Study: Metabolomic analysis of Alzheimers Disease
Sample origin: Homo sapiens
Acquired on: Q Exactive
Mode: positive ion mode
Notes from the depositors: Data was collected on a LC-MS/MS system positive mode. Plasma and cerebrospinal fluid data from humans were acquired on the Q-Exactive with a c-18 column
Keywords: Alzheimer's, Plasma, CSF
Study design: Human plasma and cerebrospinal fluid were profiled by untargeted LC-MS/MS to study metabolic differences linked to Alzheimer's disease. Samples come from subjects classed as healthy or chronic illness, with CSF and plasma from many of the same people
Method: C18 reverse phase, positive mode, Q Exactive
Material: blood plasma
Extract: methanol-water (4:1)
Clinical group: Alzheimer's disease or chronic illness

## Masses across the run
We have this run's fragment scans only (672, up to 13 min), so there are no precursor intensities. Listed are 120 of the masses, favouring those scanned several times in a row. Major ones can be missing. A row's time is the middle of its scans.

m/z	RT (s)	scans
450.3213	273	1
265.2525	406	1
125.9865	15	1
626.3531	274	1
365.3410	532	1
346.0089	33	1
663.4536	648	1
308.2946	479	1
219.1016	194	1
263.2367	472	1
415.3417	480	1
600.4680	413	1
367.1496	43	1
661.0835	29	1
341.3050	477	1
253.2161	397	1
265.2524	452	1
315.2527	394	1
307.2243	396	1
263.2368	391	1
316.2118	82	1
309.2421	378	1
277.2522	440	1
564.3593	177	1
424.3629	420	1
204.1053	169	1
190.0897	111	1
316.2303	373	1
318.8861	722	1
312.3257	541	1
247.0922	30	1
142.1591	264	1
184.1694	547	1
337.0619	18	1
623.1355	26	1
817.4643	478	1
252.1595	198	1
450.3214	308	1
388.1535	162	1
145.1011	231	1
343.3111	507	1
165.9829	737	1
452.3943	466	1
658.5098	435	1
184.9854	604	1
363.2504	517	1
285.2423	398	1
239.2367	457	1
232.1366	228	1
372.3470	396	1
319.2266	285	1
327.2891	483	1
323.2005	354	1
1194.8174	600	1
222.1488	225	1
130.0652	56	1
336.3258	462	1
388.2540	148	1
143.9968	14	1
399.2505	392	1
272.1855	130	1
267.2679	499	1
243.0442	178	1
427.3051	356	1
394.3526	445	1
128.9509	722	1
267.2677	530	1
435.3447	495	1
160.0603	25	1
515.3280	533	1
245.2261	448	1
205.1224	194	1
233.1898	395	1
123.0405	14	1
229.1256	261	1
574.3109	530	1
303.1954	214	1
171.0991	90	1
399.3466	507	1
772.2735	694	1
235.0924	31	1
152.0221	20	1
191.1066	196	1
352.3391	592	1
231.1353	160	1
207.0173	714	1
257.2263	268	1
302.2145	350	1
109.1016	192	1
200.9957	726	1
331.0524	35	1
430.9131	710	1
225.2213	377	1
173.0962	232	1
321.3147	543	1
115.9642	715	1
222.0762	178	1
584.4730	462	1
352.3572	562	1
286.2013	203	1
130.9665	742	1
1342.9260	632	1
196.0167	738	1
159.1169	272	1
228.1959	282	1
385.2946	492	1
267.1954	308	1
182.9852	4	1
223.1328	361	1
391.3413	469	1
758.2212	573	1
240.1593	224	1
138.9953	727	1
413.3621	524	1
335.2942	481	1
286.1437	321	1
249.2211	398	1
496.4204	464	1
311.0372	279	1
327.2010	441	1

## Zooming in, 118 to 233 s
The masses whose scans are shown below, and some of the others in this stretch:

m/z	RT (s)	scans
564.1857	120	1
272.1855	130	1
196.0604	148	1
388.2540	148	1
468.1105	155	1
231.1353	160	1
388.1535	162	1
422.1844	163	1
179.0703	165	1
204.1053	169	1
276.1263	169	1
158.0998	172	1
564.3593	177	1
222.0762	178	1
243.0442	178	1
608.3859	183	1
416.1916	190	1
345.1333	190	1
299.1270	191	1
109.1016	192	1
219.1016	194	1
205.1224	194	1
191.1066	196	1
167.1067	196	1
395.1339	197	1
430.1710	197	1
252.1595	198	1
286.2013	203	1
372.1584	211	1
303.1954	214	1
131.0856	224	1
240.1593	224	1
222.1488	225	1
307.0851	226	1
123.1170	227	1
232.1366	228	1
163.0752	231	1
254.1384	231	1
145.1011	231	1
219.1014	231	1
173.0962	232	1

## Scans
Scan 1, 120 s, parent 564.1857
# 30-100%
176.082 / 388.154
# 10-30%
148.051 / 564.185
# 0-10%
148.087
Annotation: Ion C25H31ClN5O8+, likely [M+H]+ of C25H30ClN5O8; structure open.
Ranked candidates for C25H30ClN5O8 [M+H]+: O=C(O)C1OC(Oc2ccc(N3CCN(CCCn4nc5ccccn5c4=O)CC3)cc2Cl)C(O)C(O)C1O (in silico): 21%; not listed: 79%
Annotated peaks: 148.051 C7H6N3O+; 148.087 C8H10N3+; 176.082 C9H10N3O+; 564.185 C25H31ClN5O8+ (precursor)

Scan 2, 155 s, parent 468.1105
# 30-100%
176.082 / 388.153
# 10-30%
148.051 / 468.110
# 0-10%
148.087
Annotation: Ion C19H23ClN5O5S+, likely [M+H]+ of C19H22ClN5O5S; structure open. Likely class: Diazinanes.
Ranked candidates for C19H22ClN5O5S [M+H]+: O=c1n(CCCN2CCN(c3ccc(OS(=O)(=O)O)c(Cl)c3)CC2)nc2ccccn12 (in silico): 14%; O=c1n(CCCN2CCN(c3ccc(Cl)c(OS(=O)(=O)O)c3)CC2)nc2ccccn12 (in silico): 8%; not listed: 78%
Annotated peaks: 148.051 C7H6N3O+; 148.087 C8H10N3+; 176.082 C9H10N3O+; 388.153 C19H23ClN5O2+; 468.110 C19H23ClN5O5S+ (precursor)

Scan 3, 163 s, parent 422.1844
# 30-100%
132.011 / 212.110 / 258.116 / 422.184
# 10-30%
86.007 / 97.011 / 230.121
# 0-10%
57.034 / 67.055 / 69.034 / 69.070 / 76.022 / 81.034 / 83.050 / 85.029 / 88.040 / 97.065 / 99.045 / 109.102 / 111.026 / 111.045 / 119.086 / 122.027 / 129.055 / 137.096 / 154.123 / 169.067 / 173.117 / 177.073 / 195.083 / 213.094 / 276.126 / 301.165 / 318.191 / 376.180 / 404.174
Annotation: C18H32NO8S+ fits the precursor's mass; [M+H]+ of C18H31NO8S. Structure not assigned.
Annotated peaks: 57.034 C3H5O+; 67.055 C5H7+; 69.034 C4H5O+; 69.070 C5H9+; 76.022 C2H6NS+; 81.034 C5H5O+; 83.050 C5H7O+; 85.029 C4H5O2+; 86.007 C3H4NS+; 88.040 C3H6NO2+; 97.011 C5H5S+; 97.065 C6H9O+; 109.102 C8H13+; 111.045 C6H7O2+; 119.086 C9H11+; 129.055 C6H9O3+; 132.011 C4H6NO2S+; 137.096 C9H13O+; 154.123 C9H16NO+; 177.073 C11H13S+; 195.083 C11H15OS+; 212.110 C11H18NOS+; 230.121 C11H20NO2S+; 258.116 C12H20NO3S+; 301.165 C15H25O6+; 376.180 C17H30NO6S+; 404.174 C18H30NO7S+; 422.184 C18H32NO8S+ (precursor)

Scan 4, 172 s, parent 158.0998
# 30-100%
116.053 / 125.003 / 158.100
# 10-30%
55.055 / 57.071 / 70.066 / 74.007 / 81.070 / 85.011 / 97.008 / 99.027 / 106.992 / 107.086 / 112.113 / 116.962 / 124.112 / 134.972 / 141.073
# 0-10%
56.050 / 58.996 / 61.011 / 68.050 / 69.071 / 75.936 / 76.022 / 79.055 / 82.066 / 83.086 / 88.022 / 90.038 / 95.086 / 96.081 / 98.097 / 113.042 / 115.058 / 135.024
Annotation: Ion formula C8H16NS+; adduct and structure open. May be an in-source fragment.
Annotated peaks: 55.055 C4H7+; 56.050 C3H6N+; 57.071 C4H9+; 58.996 C2H3S+; 61.011 C2H5S+; 68.050 C4H6N+; 69.071 C5H9+; 70.066 C4H8N+; 74.007 C2H4NS+; 76.022 C2H6NS+; 79.055 C6H7+; 81.070 C6H9+; 82.066 C5H8N+; 83.086 C6H11+; 85.011 C4H5S+; 88.022 C3H6NS+; 90.038 C3H8NS+; 95.086 C7H11+; 96.081 C6H10N+; 98.097 C6H12N+; 99.027 C5H7S+; 107.086 C8H11+; 112.113 C7H14N+; 113.042 C6H9S+; 115.058 C6H11S+; 116.053 C5H10NS+; 124.112 C8H14N+; 141.073 C8H13S+; 158.100 C8H16NS+ (precursor)

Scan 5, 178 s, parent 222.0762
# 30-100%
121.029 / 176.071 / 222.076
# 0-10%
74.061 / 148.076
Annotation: Ion C11H12NO4+, likely [M+H]+ of C11H11NO4; structure open. Likely class: Carboxylic acids and derivatives.
Ranked candidates for C11H11NO4 [M+H]+: Vulnibactin 2, CC1OC(c2ccccc2O)=NC1C(=O)O: 39%; CC1(C(=O)O)COC(c2ccccc2O)=N1: 23%; not listed: 38%
Annotated peaks: 121.029 C7H5O2+; 148.076 C9H10NO+; 176.071 C10H10NO2+; 222.076 C11H12NO4+ (precursor)

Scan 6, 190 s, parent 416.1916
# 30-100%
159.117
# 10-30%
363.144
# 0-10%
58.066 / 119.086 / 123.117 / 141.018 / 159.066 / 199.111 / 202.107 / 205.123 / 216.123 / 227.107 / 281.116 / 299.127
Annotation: Ion C19H30NO9+, likely [M+NH4]+ of C19H26O9; structure open.
Annotated peaks: 123.117 C9H15+; 141.018 C6H5O4+; 159.117 C12H15+; 199.111 C14H15O+; 202.107 C9H16NO4+; 205.123 C13H17O2+; 216.123 C10H18NO4+; 227.107 C15H15O2+; 363.144 C19H23O7+

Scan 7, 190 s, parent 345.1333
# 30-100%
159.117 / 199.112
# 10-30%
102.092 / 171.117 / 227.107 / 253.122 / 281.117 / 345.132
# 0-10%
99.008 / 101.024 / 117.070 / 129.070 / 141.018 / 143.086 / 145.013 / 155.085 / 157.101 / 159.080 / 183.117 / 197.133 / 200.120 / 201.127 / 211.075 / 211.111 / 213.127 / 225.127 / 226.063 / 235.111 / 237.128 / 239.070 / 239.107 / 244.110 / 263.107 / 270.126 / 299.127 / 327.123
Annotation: Ion formula C19H21O6+; adduct and structure open.
Annotated peaks: 99.008 C4H3O3+; 117.070 C9H9+; 129.070 C10H9+; 141.018 C6H5O4+; 143.086 C11H11+; 145.013 C5H5O5+; 155.085 C12H11+; 159.080 C11H11O+; 159.117 C12H15+; 171.117 C13H15+; 183.117 C14H15+; 197.133 C15H17+; 199.112 C14H15O+; 211.075 C14H11O2+; 211.111 C15H15O+; 213.127 C15H17O+; 227.107 C15H15O2+; 237.128 C17H17O+; 239.070 C15H11O3+; 239.107 C16H15O2+; 263.107 C18H15O2+; 281.117 C18H17O3+; 327.123 C19H19O5+; 345.132 C19H21O6+ (precursor)

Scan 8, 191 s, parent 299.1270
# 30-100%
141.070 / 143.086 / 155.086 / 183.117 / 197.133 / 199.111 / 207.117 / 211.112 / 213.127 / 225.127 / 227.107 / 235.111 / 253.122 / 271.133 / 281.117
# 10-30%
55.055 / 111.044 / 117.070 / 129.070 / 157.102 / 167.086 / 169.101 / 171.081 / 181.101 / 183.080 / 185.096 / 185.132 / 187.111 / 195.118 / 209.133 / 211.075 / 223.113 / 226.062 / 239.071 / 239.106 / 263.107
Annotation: Ion formula C18H19O4+; adduct and structure open.
Ranked candidates for C18H20O5 [M+H-H2O]+: Lentinellic acid, CC1(C)CC2C3OC(=O)C(C(=O)O)=CC3=C3C(=O)CC3(C)C2C1: 21%; not listed: 79%
Annotated peaks: 55.055 C4H7+; 111.044 C6H7O2+; 117.070 C9H9+; 129.070 C10H9+; 141.070 C11H9+; 143.086 C11H11+; 155.086 C12H11+; 157.102 C12H13+; 167.086 C13H11+; 169.101 C13H13+; 171.081 C12H11O+; 181.101 C14H13+; 183.080 C13H11O+; 183.117 C14H15+; 185.096 C13H13O+; 185.132 C14H17+; 187.111 C13H15O+; 195.118 C15H15+; 197.133 C15H17+; 207.117 C16H15+; 209.133 C16H17+; 211.075 C14H11O2+; 211.112 C15H15O+; 213.127 C15H17O+; 225.127 C16H17O+; 226.062 C14H10O3+•; 227.107 C15H15O2+; 239.071 C15H11O3+; 253.122 C17H17O2+; 263.107 C18H15O2+; 271.133 C17H19O3+; 281.117 C18H17O3+

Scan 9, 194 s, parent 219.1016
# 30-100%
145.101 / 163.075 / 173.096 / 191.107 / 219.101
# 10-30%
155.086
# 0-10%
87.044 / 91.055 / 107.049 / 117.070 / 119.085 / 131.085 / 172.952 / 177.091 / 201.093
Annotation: Ion formula C13H15O3+; adduct and structure open.
Annotated peaks: 87.044 C4H7O2+; 107.049 C7H7O+; 117.070 C9H9+; 145.101 C11H13+; 155.086 C12H11+; 163.075 C10H11O2+; 173.096 C12H13O+; 177.091 C11H13O2+; 191.107 C12H15O2+; 219.101 C13H15O3+ (precursor)

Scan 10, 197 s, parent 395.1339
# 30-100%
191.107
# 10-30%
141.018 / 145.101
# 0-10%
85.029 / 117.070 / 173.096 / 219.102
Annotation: Ion formula C19H23O9+; adduct and structure open.
Annotated peaks: 141.018 C6H5O4+; 145.101 C11H13+; 173.096 C12H13O+; 191.107 C12H15O2+; 219.102 C13H15O3+

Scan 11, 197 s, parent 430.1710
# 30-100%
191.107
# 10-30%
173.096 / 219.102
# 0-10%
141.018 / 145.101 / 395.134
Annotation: Tentatively CC(Cc1ccc(C(C)C(=O)OC2OC(C(=O)O)C(O)C(O)C2O)cc1)C(=O)O or a related isomer (C19H24O10, [M+NH4]+).
Ranked candidates for C19H24O10 [M+NH4]+: CC(Cc1ccc(C(C)C(=O)OC2OC(C(=O)O)C(O)C(O)C2O)cc1)C(=O)O: 17%; not listed: 83%
Annotated peaks: 141.018 C6H5O4+; 145.101 C11H13+; 173.096 C12H13O+; 191.107 C12H15O2+; 219.102 C13H15O3+; 395.134 C19H23O9+

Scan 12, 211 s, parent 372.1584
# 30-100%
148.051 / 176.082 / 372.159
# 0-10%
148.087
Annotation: C19H22ClN5O, seen as [M+H]+; assigned to Trazodone, O=c1n(CCCN2CCN(c3cccc(Cl)c3)CC2)nc2ccccn12. Likely class: Diazinanes.
Ranked candidates for C19H22ClN5O [M+H]+: Trazodone, O=c1n(CCCN2CCN(c3cccc(Cl)c3)CC2)nc2ccccn12: 100%; not listed: 0%
Annotated peaks: 148.051 C7H6N3O+ (*Cn1nc2ccccn2c1=O); 148.087 C8H10N3+; 176.082 C9H10N3O+ (*CCCn1nc2ccccn2c1=O); 372.159 C19H23ClN5O+ (precursor)

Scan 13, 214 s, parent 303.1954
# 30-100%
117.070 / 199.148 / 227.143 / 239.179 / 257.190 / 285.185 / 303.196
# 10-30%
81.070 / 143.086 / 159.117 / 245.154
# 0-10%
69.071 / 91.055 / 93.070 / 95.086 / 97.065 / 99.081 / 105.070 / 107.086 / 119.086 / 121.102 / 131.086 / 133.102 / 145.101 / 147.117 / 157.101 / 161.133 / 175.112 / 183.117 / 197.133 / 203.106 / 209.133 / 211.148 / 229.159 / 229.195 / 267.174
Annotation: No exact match. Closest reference: Damsin, C=C1C(=O)OC2C1CCC(C)C1CCC(=O)C12C ([M+H]+ 249.1485), shifted by +54.0470 (+C4H6). That gives C19H26O3 ([M+H]+). The link is tentative.
Annotated peaks: 81.070 C6H9+; 91.055 C7H7+; 93.070 C7H9+; 95.086 C7H11+; 97.065 C6H9O+; 105.070 C8H9+; 107.086 C8H11+; 117.070 C9H9+; 119.086 C9H11+; 121.102 C9H13+; 131.086 C10H11+; 133.102 C10H13+; 143.086 C11H11+; 145.101 C11H13+; 147.117 C11H15+; 157.101 C12H13+; 159.117 C12H15+; 161.133 C12H17+; 175.112 C12H15O+; 183.117 C14H15+; 197.133 C15H17+; 199.148 C15H19+; 211.148 C16H19+; 227.143 C16H19O+; 229.159 C16H21O+; 229.195 C17H25+; 239.179 C18H23+; 245.154 C16H21O2+; 257.190 C18H25O+; 285.185 C19H25O2+; 303.196 C19H27O3+ (precursor)

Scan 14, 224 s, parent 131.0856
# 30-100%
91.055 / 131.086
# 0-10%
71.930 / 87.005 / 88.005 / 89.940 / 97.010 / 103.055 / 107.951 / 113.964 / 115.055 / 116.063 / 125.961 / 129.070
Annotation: Ion formula C10H11+; adduct and structure open.
Annotated peaks: 91.055 C7H7+; 103.055 C8H7+; 116.063 C9H8+•; 131.086 C10H11+ (precursor)

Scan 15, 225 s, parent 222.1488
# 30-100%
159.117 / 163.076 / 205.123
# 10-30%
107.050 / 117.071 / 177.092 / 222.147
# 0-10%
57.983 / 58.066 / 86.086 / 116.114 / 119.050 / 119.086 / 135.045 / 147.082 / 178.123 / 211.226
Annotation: Ion formula C13H20NO2+; adduct and structure open. Likely class: Phenylpropanoic acids.
Annotated peaks: 58.066 C3H8N+; 107.050 C7H7O+; 117.071 C9H9+; 119.050 C8H7O+; 119.086 C9H11+; 135.045 C8H7O2+; 147.082 C10H11O+; 159.117 C12H15+; 163.076 C10H11O2+; 177.092 C11H13O2+; 178.123 C11H16NO+; 205.123 C13H17O2+; 222.147 C13H20NO2+ (precursor)

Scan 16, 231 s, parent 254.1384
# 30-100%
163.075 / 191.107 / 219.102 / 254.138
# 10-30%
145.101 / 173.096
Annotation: Ion formula C13H20NO4+; adduct and structure open. Likely class: Phenylpropanoic acids.
Annotated peaks: 145.101 C11H13+; 163.075 C10H11O2+; 173.096 C12H13O+; 191.107 C12H15O2+; 219.102 C13H15O3+; 254.138 C13H20NO4+ (precursor)

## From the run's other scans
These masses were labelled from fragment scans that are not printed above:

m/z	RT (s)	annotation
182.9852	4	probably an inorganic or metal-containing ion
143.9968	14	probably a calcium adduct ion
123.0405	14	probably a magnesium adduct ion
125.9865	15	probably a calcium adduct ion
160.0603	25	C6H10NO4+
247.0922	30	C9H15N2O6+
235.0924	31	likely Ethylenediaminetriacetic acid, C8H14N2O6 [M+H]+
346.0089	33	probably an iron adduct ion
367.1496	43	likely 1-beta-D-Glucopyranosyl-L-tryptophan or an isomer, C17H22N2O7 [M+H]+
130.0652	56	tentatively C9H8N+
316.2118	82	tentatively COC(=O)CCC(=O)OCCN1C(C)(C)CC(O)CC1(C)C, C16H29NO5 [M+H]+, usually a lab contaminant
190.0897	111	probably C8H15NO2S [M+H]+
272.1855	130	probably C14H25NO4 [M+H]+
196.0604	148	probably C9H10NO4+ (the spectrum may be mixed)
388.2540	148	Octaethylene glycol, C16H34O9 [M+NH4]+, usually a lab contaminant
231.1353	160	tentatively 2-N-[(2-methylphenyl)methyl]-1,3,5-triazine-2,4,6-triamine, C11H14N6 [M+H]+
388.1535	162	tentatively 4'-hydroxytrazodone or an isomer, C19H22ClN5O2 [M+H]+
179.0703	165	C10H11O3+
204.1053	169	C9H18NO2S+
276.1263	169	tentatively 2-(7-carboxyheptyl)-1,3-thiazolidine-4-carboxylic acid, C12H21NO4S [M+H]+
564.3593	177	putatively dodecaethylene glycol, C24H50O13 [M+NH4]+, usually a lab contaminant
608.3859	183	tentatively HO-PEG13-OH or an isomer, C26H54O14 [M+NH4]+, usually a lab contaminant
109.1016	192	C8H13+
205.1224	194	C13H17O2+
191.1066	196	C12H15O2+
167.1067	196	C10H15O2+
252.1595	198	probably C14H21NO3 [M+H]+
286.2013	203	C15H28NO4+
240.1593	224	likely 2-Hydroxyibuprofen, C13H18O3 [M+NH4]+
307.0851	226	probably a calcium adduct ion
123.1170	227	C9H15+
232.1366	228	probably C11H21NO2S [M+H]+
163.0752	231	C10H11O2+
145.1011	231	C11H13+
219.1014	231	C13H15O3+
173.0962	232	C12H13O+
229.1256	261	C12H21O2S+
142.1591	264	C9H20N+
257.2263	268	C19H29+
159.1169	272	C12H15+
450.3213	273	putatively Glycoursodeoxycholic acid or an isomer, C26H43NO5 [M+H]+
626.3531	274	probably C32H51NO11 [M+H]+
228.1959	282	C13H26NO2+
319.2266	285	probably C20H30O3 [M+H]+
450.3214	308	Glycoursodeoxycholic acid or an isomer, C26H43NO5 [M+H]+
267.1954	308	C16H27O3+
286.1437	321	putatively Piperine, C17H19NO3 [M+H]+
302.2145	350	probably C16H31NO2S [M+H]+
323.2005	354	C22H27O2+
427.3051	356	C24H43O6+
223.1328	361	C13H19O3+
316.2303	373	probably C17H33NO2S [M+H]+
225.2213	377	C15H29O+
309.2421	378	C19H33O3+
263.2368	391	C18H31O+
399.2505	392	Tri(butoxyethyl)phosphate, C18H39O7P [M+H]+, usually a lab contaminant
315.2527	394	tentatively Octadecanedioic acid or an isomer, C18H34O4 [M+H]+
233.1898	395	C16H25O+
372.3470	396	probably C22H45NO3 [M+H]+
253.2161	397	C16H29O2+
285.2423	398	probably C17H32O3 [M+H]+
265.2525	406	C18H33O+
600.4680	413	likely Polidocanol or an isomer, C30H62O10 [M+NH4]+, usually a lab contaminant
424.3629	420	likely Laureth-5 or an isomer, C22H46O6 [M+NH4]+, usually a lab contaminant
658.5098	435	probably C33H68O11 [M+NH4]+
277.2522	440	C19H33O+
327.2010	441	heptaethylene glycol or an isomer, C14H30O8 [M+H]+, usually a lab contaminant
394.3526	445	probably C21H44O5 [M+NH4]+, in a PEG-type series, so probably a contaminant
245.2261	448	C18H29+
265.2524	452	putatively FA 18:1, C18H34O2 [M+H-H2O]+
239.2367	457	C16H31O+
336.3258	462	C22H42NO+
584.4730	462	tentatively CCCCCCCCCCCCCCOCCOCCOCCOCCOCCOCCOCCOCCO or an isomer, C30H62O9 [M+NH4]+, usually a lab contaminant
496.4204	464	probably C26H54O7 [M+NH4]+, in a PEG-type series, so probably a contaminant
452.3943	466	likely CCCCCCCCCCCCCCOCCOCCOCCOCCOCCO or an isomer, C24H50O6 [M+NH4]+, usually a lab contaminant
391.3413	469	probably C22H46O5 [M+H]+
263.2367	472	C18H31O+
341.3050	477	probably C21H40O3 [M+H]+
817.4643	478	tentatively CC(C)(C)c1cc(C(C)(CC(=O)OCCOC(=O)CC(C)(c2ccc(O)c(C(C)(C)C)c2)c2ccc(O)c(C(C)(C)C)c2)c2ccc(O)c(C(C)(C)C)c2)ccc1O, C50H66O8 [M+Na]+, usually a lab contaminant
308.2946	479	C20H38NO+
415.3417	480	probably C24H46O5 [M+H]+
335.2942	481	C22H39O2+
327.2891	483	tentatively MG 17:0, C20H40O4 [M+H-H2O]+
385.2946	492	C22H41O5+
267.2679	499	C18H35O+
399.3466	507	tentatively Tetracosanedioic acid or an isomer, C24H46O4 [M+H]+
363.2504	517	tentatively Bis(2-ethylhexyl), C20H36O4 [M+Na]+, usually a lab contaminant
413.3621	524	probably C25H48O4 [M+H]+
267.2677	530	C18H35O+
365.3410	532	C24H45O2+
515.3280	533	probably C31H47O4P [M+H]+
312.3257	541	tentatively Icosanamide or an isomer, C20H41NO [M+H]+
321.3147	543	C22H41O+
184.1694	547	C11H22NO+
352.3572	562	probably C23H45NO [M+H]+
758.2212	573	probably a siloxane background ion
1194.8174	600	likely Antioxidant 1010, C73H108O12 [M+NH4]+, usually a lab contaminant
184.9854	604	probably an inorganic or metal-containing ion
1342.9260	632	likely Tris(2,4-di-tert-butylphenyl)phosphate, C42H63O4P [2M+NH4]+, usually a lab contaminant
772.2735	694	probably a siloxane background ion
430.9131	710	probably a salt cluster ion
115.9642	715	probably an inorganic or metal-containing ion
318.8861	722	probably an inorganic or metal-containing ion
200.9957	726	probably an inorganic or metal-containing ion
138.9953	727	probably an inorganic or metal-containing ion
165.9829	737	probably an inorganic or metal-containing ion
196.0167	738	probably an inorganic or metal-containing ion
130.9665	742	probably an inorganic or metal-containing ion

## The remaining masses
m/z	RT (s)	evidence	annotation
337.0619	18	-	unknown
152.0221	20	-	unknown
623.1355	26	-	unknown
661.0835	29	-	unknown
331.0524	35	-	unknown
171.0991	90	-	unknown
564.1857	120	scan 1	probably C25H30ClN5O8 [M+H]+
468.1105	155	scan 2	probably C19H22ClN5O5S [M+H]+
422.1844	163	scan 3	probably C18H31NO8S [M+H]+
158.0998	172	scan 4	C8H16NS+
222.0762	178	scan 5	probably C11H11NO4 [M+H]+
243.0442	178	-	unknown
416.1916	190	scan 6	probably C19H26O9 [M+NH4]+
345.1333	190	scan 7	C19H21O6+
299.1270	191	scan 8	C18H19O4+
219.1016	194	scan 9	C13H15O3+
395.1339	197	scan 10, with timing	probably [M+H-H2O]+ of the molecule that gives 430.1710 (C19H24O10)
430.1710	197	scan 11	tentatively CC(Cc1ccc(C(C)C(=O)OC2OC(C(=O)O)C(O)C(O)C2O)cc1)C(=O)O or an isomer, C19H24O10 [M+NH4]+
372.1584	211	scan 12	Trazodone, C19H22ClN5O [M+H]+
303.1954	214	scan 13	probably C19H26O3 [M+H]+
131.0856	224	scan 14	C10H11+
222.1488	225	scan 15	C13H20NO2+
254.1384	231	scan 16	C13H20NO4+
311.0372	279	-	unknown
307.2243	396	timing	probably [M+Na]+ of the molecule that gives 285.2423 (C17H32O3)
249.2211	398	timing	probably [M+H-2H2O]+ of the molecule that gives 285.2423 (C17H32O3)
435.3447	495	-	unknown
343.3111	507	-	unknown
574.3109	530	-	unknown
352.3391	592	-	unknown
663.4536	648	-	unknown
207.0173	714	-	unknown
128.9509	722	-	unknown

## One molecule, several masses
- At 197 s, 2 masses probably come from one molecule, tentatively CC(Cc1ccc(C(C)C(=O)OC2OC(C(=O)O)C(O)C(O)C2O)cc1)C(=O)O or an isomer (C19H24O10): 430.1710 [M+NH4]+ and 395.1339 [M+H-H2O]+.
- At 398 s, 3 masses probably come from one molecule, C17H32O3: 285.2423 [M+H]+, 307.2243 [M+Na]+ and 249.2211 [M+H-2H2O]+.